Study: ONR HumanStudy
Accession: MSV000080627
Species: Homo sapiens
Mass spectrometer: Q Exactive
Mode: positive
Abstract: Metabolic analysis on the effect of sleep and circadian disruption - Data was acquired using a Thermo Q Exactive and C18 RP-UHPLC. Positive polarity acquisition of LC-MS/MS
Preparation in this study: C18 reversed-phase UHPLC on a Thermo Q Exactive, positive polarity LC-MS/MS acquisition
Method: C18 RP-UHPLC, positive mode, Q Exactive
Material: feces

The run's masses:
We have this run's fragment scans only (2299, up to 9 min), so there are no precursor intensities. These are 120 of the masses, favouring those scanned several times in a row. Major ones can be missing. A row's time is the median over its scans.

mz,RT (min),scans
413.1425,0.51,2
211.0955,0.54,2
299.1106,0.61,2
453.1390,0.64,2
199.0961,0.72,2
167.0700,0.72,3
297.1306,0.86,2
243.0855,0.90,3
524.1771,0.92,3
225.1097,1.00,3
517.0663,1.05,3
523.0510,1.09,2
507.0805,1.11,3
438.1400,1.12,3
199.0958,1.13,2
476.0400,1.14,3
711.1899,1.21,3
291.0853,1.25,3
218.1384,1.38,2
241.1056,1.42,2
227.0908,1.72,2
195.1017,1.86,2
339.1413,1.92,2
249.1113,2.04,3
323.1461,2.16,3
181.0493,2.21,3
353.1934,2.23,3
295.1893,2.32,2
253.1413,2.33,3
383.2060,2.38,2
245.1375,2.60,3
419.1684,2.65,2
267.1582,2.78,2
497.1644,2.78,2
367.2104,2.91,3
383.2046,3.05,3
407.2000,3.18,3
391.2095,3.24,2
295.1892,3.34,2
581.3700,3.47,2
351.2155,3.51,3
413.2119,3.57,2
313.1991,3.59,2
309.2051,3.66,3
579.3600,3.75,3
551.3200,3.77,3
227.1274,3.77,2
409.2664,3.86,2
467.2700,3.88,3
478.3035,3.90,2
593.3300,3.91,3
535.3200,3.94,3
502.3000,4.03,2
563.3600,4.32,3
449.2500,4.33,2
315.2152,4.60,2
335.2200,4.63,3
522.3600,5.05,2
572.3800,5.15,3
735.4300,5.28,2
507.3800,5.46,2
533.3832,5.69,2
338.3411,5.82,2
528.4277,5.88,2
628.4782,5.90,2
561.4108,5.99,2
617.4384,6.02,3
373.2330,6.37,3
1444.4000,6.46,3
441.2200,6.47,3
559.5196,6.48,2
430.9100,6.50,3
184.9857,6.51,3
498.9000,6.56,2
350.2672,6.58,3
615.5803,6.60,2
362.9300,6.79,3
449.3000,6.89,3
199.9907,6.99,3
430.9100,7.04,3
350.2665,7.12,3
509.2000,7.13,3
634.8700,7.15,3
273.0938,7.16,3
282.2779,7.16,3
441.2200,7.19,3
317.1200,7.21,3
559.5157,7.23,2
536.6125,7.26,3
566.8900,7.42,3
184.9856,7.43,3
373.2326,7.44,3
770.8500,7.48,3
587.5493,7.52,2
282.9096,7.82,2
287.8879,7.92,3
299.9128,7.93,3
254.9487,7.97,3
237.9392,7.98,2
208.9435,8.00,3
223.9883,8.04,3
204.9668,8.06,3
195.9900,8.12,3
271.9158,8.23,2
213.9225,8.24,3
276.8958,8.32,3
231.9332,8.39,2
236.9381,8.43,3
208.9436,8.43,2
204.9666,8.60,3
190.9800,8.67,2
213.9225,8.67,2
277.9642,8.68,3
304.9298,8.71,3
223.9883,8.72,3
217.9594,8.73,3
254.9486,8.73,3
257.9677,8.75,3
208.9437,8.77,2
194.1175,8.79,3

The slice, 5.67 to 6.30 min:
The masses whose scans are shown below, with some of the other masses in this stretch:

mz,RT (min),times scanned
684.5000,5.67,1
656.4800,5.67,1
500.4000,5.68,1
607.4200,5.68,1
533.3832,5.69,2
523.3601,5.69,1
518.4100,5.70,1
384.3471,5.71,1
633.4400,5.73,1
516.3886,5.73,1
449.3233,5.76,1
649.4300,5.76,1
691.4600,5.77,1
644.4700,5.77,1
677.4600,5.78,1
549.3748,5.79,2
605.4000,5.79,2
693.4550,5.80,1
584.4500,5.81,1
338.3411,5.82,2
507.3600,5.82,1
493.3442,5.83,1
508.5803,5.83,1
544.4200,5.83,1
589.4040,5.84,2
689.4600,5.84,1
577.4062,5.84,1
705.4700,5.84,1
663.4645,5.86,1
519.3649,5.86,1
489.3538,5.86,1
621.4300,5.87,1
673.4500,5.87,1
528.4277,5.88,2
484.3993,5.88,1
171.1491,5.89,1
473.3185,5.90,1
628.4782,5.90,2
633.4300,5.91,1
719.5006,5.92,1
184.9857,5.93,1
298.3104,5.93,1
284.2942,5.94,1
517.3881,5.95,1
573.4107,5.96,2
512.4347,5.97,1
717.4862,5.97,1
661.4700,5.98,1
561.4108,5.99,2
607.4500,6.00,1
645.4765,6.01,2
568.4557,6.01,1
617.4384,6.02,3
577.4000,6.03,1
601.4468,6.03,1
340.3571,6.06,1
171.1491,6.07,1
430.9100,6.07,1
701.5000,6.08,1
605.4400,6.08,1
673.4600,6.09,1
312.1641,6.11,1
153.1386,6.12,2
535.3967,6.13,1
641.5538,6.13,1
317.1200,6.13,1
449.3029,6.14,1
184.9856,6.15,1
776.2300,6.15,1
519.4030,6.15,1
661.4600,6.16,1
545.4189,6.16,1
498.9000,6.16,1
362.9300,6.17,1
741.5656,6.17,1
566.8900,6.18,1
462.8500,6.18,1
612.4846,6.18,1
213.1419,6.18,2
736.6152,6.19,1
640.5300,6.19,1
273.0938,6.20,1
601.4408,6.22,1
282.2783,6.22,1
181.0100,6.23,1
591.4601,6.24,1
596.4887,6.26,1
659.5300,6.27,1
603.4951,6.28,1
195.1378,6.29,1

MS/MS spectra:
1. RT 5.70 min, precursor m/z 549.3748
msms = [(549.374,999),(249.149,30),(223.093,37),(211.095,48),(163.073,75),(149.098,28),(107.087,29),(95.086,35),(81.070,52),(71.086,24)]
Ion C30H54NaO7+, likely [M+Na]+ of C30H54O7; structure open. Another ion of the same compound would help confirm this. (p = 0.79).
Peak assignments:
  71.086 C5H11+
  81.070 C6H9+
  95.086 C7H11+
  107.087 C8H11+
  163.073 C8H12NaO2+
  211.095 C9H16NaO4+
  223.093 C10H16NaO4+
  249.149 C15H21O3+
  549.374 C30H54NaO7+ precursor

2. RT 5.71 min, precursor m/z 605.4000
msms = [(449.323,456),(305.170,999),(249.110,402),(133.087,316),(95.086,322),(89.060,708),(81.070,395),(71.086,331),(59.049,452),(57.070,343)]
By mass alone: 95.086 C7H11+, 89.060 C4H9O2+, 81.070 C6H9+, 71.086 C5H11+, 59.049 C3H7O+, 57.070 C4H9+. Often a marker: 89.060 (polyethylene glycol unit); isomers are possible. Formula candidates: C30H57N2O10+, score 0.09.

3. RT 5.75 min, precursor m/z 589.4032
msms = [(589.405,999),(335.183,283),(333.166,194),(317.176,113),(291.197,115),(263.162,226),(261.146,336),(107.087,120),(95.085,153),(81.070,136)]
Tentative composition C33H58NaO7+. Another ion of the same compound would help confirm this. (p = 0.53).
Peak assignments:
  81.070 C6H9+
  95.085 C7H11+
  107.087 C8H11+
  263.162 C14H24NaO3+
  291.197 C18H27O3+
  317.176 C19H25O4+
  333.166 C17H26NaO5+
  589.405 C33H58NaO7+ precursor

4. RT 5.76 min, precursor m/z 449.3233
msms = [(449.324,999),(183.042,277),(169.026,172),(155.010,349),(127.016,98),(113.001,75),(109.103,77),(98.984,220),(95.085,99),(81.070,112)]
By mass alone: 95.085 C7H11+, 81.070 C6H9+. Formula candidates: C25H46NaO5+, score 0.10.

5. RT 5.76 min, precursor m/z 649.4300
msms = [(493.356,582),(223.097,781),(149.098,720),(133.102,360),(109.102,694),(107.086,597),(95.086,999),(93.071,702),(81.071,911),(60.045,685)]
By mass alone: 109.102 C8H13+, 107.086 C8H11+, 95.086 C7H11+, 93.071 C7H9+, 81.071 C6H9+, 60.045 C2H6NO+.

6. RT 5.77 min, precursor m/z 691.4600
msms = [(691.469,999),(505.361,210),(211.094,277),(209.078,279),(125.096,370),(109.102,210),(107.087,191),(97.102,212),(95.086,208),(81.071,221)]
By mass alone: 109.102 C8H13+, 107.087 C8H11+, 97.102 C7H13+, 95.086 C7H11+, 81.071 C6H9+.

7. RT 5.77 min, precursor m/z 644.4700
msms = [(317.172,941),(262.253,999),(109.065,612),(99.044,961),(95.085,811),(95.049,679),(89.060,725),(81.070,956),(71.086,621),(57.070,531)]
By mass alone: 95.085 C7H11+, 89.060 C4H9O2+, 81.070 C6H9+, 71.086 C5H11+, 57.070 C4H9+. Often a marker: 89.060 (polyethylene glycol unit); isomers are possible. Formula candidates: C35H66NO9+, score 0.23.

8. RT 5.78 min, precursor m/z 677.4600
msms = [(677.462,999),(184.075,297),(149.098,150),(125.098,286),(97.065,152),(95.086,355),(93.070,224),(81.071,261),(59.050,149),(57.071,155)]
By mass alone: 97.065 C6H9O+, 95.086 C7H11+, 93.070 C7H9+, 81.071 C6H9+, 59.050 C3H7O+, 57.071 C4H9+.

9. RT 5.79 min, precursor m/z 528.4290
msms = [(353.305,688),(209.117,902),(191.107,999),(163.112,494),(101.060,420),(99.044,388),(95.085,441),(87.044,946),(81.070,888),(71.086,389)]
Tentative composition C30H58NO6+. (p = 0.59).
Peak assignments:
  71.086 C5H11+
  81.070 C6H9+
  87.044 C4H7O2+
  95.085 C7H11+
  99.044 C5H7O2+
  101.060 C5H9O2+
  163.112 C11H15O+
  191.107 C12H15O2+
  209.117 C12H17O3+
  353.305 C22H41O3+

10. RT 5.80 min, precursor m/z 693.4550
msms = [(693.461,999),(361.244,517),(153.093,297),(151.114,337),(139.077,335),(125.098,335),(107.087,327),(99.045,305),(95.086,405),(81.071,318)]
By mass alone: 99.045 C5H7O2+, 95.086 C7H11+, 81.071 C6H9+.

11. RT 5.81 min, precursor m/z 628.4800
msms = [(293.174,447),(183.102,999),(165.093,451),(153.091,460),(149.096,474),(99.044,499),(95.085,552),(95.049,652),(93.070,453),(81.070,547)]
Tentative composition C35H66NO8+. (p = 0.64).
Peak assignments:
  81.070 C6H9+
  93.070 C7H9+
  95.049 C6H7O+
  95.085 C7H11+
  99.044 C5H7O2+
  183.102 C10H15O3+
  293.174 C17H25O4+

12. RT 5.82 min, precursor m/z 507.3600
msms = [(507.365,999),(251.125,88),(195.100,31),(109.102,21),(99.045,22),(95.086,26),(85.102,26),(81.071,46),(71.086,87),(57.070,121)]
By mass alone: 109.102 C8H13+, 99.045 C5H7O2+, 95.086 C7H11+, 85.102 C6H13+, 81.071 C6H9+, 71.086 C5H11+, 57.070 C4H9+.

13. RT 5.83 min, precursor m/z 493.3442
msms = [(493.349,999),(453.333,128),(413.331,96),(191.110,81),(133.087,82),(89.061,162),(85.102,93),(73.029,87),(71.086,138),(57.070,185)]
By mass alone: 89.061 C4H9O2+, 85.102 C6H13+, 73.029 C3H5O2+, 71.086 C5H11+, 57.070 C4H9+. Often a marker: 89.061 (polyethylene glycol unit); isomers are possible.

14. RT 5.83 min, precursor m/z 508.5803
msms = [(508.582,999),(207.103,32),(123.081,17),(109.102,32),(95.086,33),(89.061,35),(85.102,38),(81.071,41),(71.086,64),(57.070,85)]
Tentative composition C35H74N+.

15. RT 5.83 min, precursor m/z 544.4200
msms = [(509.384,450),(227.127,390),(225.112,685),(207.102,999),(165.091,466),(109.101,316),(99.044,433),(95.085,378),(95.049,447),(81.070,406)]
Appears at about the same time as scan 1, and the two masses fit one molecule, C30H54O7, as [M+Na]+ there and [M+NH4]+ here. That would make the ion C30H58NO7+.
Peak assignments:
  81.070 C6H9+
  95.049 C6H7O+
  95.085 C7H11+
  99.044 C5H7O2+
  109.101 C8H13+
  165.091 C10H13O2+
  207.102 C12H15O3+
  225.112 C12H17O4+
  227.127 C12H19O4+
  509.384 C30H53O6+ (loss of H2O + NH3)

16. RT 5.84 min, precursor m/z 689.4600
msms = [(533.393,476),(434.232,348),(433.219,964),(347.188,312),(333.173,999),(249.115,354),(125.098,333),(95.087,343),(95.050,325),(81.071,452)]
By mass alone: 95.087 C7H11+, 95.050 C6H7O+, 81.071 C6H9+.

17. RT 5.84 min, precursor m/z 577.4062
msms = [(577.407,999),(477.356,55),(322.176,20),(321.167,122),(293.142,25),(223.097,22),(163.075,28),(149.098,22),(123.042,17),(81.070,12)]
Ion C32H58NaO7+, likely [M+Na]+ of C32H58O7; structure open. (p = 0.89).
Peak assignments:
  81.070 C6H9+
  123.042 C5H8NaO2+
  163.075 C10H11O2+
  223.097 C12H15O4+
  321.167 C16H26NaO5+
  577.407 C32H58NaO7+ precursor

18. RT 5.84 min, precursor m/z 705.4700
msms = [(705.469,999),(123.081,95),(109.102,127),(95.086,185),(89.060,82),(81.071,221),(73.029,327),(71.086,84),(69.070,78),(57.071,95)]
By mass alone: 109.102 C8H13+, 95.086 C7H11+, 89.060 C4H9O2+, 81.071 C6H9+, 73.029 C3H5O2+, 71.086 C5H11+, 69.070 C5H9+, 57.071 C4H9+. Often a marker: 89.060 (polyethylene glycol unit); isomers are possible.

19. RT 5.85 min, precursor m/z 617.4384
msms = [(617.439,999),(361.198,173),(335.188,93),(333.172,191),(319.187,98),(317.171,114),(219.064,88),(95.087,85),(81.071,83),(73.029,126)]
By mass alone: 95.087 C7H11+, 81.071 C6H9+, 73.029 C3H5O2+.

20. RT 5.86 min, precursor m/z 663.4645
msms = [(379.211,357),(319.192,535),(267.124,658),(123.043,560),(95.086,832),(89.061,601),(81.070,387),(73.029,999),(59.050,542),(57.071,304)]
By mass alone: 95.086 C7H11+, 89.061 C4H9O2+, 81.070 C6H9+, 73.029 C3H5O2+, 59.050 C3H7O+, 57.071 C4H9+. Often a marker: 89.061 (polyethylene glycol unit); isomers are possible.

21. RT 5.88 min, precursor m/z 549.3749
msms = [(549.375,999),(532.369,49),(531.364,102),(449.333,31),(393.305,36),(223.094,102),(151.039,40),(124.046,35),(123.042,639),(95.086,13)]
Tentative composition C30H54NaO7+. (p = 0.51).
Peak assignments:
  123.042 C5H8NaO2+
  151.039 C8H7O3+
  223.094 C10H16NaO4+
  531.364 C30H52NaO6+ (loss of H2O)
  549.375 C30H54NaO7+ precursor

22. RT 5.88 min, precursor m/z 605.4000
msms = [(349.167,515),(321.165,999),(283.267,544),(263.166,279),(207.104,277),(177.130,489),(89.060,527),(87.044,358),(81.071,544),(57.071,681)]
By mass alone: 89.060 C4H9O2+, 87.044 C4H7O2+, 81.071 C6H9+, 57.071 C4H9+. Often a marker: 89.060 (polyethylene glycol unit); isomers are possible.

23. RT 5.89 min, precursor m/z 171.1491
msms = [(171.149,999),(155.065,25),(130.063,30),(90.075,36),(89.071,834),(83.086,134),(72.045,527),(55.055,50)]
Ion C9H19N2O+, likely [M+H]+ of C9H18N2O; structure open. (p = 0.89).
Peak assignments:
  55.055 C4H7+
  72.045 C3H6NO+ (loss of C6H13N)
  83.086 C6H11+ (loss of C3H8N2O)
  89.071 C3H9N2O+ (loss of C6H10)
  171.149 C9H19N2O+ precursor
Ranked candidates for C9H18N2O [M+H]+:
  3-Cyclohexyl-1,1-dimethylurea, CN(C)C(=O)NC1CCCCC1 (0.28)
  not listed (0.72)

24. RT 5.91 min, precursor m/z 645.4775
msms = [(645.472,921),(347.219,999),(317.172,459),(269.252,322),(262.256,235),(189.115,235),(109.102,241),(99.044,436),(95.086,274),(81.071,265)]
By mass alone: 109.102 C8H13+, 95.086 C7H11+, 81.071 C6H9+.

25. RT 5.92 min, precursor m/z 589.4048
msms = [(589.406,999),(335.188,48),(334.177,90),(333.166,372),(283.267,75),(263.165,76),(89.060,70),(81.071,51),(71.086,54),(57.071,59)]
Tentative composition C33H58NaO7+. This scan alone may not settle the call. (p = 0.64).
Peak assignments:
  57.071 C4H9+
  71.086 C5H11+
  81.071 C6H9+
  263.165 C16H23O3+
  333.166 C17H26NaO5+
  334.177 C17H27NaO5+•
  589.406 C33H58NaO7+ precursor

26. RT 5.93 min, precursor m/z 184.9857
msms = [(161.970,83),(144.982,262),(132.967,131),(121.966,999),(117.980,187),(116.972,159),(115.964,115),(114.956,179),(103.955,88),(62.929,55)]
Reads as inorganic or metal-containing ion. (p = 0.80)

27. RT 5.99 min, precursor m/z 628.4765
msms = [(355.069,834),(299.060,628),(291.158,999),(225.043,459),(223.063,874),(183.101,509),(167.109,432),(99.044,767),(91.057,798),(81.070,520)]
Tentative composition C35H66NO8+. This scan alone may not settle the call.

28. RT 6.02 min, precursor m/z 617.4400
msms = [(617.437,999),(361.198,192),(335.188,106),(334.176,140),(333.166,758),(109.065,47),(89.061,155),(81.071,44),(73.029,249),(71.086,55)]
Ion C35H62NaO7+, likely [M+Na]+ of C35H62O7; structure open. Another ion of the same compound would help confirm this. (p = 0.76).
Peak assignments:
  71.086 C5H11+
  73.029 C3H5O2+
  81.071 C6H9+
  109.065 C7H9O+
  333.166 C17H26NaO5+
  361.198 C19H30NaO5+
  617.437 C35H62NaO7+ precursor

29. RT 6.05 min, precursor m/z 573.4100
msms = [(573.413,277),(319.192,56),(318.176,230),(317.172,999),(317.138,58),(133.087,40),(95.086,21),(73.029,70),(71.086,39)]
Ion C33H58NaO6+, likely [M+Na]+ of C33H58O6; structure open. (p = 0.88).
Peak assignments:
  73.029 C3H5O2+
  317.138 C16H22NaO5+
  317.172 C17H26NaO4+
  319.192 C19H27O4+
  573.413 C33H58NaO6+ precursor

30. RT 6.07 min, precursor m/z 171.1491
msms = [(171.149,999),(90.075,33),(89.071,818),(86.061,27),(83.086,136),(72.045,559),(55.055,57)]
Ion C9H19N2O+, likely [M+H]+ of C9H18N2O; structure open. (p = 0.90).
Peak assignments:
  55.055 C4H7+
  72.045 C3H6NO+ (loss of C6H13N)
  83.086 C6H11+ (loss of C3H8N2O)
  89.071 C3H9N2O+ (loss of C6H10)
  171.149 C9H19N2O+ precursor
Ranked candidates for C9H18N2O [M+H]+:
  3-Cyclohexyl-1,1-dimethylurea, CN(C)C(=O)NC1CCCCC1 (0.28)
  not listed (0.72)

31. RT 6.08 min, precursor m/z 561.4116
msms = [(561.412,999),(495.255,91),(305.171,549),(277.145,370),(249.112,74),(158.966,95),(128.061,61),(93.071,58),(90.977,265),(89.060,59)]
Ion C32H58NaO6+, likely [M+Na]+ of C32H58O6; structure open. Another ion of the same compound would help confirm this. (p = 0.71).
Peak assignments:
  249.112 C14H17O4+
  277.145 C16H21O4+
  305.171 C16H26NaO4+
  561.412 C32H58NaO6+ precursor

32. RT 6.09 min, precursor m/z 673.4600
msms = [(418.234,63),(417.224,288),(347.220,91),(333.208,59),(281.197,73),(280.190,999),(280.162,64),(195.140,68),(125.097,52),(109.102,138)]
Tentative composition C38H66NaO8+. Another ion of the same compound would help confirm this. (p = 0.59).
Peak assignments:
  109.102 C8H13+
  281.197 C13H29O6+
  333.208 C20H29O4+
  417.224 C22H34NaO6+

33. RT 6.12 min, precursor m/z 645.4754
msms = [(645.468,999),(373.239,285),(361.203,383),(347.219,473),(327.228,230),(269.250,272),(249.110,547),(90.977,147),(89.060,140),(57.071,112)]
By mass alone: 89.060 C4H9O2+, 57.071 C4H9+. Often a marker: 89.060 (polyethylene glycol unit); isomers are possible.

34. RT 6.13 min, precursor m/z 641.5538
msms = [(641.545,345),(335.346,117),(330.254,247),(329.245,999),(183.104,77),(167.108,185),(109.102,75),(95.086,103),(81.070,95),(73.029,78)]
By mass alone: 109.102 C8H13+, 95.086 C7H11+, 81.070 C6H9+, 73.029 C3H5O2+.

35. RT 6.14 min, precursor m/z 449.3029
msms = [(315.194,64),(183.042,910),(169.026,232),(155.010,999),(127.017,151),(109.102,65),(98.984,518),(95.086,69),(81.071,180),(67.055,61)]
By mass alone: 109.102 C8H13+, 95.086 C7H11+, 81.071 C6H9+, 67.055 C5H7+. Formula candidates: C23H46O6P+, score 0.47.

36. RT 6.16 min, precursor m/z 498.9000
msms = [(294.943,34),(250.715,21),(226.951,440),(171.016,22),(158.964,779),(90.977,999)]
Reads as salt cluster ion. (p = 0.96)

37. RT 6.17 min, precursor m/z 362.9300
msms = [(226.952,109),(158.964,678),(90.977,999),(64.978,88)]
Reads as salt cluster ion. (p = 0.97)

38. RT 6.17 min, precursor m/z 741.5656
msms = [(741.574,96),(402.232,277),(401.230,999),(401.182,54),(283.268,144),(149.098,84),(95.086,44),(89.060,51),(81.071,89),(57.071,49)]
By mass alone: 89.060 C4H9O2+, 81.071 C6H9+.

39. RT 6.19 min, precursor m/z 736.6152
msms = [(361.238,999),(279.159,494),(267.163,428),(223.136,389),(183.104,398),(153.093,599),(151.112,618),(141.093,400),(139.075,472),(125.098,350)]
Not annotated.

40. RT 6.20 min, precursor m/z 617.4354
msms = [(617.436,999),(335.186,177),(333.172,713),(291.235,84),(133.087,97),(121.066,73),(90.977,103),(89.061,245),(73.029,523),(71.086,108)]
By mass alone: 121.066 C8H9O+, 89.061 C4H9O2+, 73.029 C3H5O2+, 71.086 C5H11+. Often a marker: 89.061 (polyethylene glycol unit); isomers are possible.

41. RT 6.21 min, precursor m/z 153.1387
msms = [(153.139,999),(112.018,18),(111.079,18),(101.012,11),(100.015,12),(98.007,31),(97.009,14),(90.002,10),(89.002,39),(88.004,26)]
The ion is C9H17N2+. Another ion of the same compound would help confirm this.

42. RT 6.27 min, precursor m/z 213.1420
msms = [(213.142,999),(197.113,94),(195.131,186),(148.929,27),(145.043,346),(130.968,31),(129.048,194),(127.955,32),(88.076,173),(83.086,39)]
Precursor loses H2O to 195.131. By mass alone: 83.086 C6H11+.

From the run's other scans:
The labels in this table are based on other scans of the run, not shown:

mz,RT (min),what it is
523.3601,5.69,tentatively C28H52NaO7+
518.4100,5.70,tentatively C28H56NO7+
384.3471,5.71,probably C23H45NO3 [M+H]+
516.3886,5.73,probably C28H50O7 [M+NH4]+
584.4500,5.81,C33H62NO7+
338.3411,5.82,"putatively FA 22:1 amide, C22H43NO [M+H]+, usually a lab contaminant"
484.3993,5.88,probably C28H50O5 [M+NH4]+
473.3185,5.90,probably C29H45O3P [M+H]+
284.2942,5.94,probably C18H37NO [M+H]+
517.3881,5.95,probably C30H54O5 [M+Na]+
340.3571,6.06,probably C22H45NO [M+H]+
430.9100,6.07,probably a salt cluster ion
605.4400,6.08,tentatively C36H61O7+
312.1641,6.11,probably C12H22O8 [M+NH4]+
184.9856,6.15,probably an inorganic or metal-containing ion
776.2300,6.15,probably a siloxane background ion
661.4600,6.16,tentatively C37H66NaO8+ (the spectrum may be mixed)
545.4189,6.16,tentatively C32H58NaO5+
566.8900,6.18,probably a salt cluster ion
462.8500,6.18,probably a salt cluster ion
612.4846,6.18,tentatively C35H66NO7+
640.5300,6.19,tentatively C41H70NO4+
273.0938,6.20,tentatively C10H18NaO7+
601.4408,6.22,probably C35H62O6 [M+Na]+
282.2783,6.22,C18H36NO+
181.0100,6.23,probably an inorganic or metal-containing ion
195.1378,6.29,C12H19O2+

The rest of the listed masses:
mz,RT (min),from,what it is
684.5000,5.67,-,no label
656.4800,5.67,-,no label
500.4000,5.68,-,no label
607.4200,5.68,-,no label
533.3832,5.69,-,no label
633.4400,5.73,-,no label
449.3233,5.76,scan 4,no label
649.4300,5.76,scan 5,no label
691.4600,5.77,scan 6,no label
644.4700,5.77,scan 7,no label
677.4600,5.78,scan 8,no label
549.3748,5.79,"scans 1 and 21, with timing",probably [M+Na]+ of the molecule that gives 544.4200 (C30H54O7)
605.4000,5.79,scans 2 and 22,no label
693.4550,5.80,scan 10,no label
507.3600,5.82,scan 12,no label
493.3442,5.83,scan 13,no label
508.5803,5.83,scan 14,tentatively C35H74N+
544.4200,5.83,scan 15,probably C30H54O7 [M+NH4]+
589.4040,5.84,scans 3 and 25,tentatively C33H58NaO7+
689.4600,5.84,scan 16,no label
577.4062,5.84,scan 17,probably C32H58O7 [M+Na]+
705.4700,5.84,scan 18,no label
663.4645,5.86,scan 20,no label
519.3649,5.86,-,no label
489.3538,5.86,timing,probably [M+Na]+ of the molecule that gives 484.3993 (C28H50O5)
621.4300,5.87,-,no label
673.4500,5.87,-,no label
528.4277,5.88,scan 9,tentatively C30H58NO6+
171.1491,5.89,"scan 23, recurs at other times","probably C9H18N2O [M+H]+ (perhaps background, or a peak's tail)"
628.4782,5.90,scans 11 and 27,tentatively C35H66NO8+
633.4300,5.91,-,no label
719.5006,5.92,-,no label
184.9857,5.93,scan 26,probably an inorganic or metal-containing ion
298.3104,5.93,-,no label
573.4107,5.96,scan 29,probably C33H58O6 [M+Na]+
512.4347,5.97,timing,probably [M+NH4]+ of the molecule that gives 517.3881 (C30H54O5)
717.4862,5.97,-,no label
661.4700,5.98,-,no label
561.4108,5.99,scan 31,probably C32H58O6 [M+Na]+
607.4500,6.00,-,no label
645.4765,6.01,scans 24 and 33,no label
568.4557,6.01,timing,probably [M+NH4]+ of the molecule that gives 573.4107 (C33H58O6)
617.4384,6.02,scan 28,probably C35H62O7 [M+Na]+
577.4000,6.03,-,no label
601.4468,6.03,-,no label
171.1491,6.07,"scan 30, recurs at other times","probably C9H18N2O [M+H]+ (perhaps background, or a peak's tail)"
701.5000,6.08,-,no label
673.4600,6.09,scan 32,tentatively C38H66NaO8+
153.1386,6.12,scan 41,probably C9H17N2+
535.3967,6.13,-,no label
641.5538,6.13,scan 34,no label
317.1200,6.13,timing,probably [M+Na]+ of the molecule that gives 312.1641 (C12H22O8)
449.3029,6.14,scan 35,no label
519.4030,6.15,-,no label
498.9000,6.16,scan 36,probably a salt cluster ion
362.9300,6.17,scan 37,probably a salt cluster ion
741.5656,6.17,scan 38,no label
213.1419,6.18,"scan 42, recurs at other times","no label (perhaps background, or a peak's tail)"
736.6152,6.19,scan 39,no label
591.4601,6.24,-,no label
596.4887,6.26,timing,probably [M+NH4]+ of the molecule that gives 601.4408 (C35H62O6)
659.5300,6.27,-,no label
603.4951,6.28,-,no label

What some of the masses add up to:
- At 5.83 min, 2 masses probably come from one molecule, C30H54O7: 544.4200 [M+NH4]+ and 549.3748 [M+Na]+.
- At 5.88 min, 2 masses probably come from one molecule, C28H50O5: 484.3993 [M+NH4]+ and 489.3538 [M+Na]+.
- At 5.95 min, 2 masses probably come from one molecule, C30H54O5: 517.3881 [M+Na]+ and 512.4347 [M+NH4]+.
- At 5.96 min, 2 masses probably come from one molecule, C33H58O6: 573.4107 [M+Na]+ and 568.4557 [M+NH4]+.
- At 6.11 min, 2 masses probably come from one molecule, C12H22O8: 312.1641 [M+NH4]+ and 317.1200 [M+Na]+.
- At 6.22 min, 2 masses probably come from one molecule, C35H62O6: 601.4408 [M+Na]+ and 596.4887 [M+NH4]+.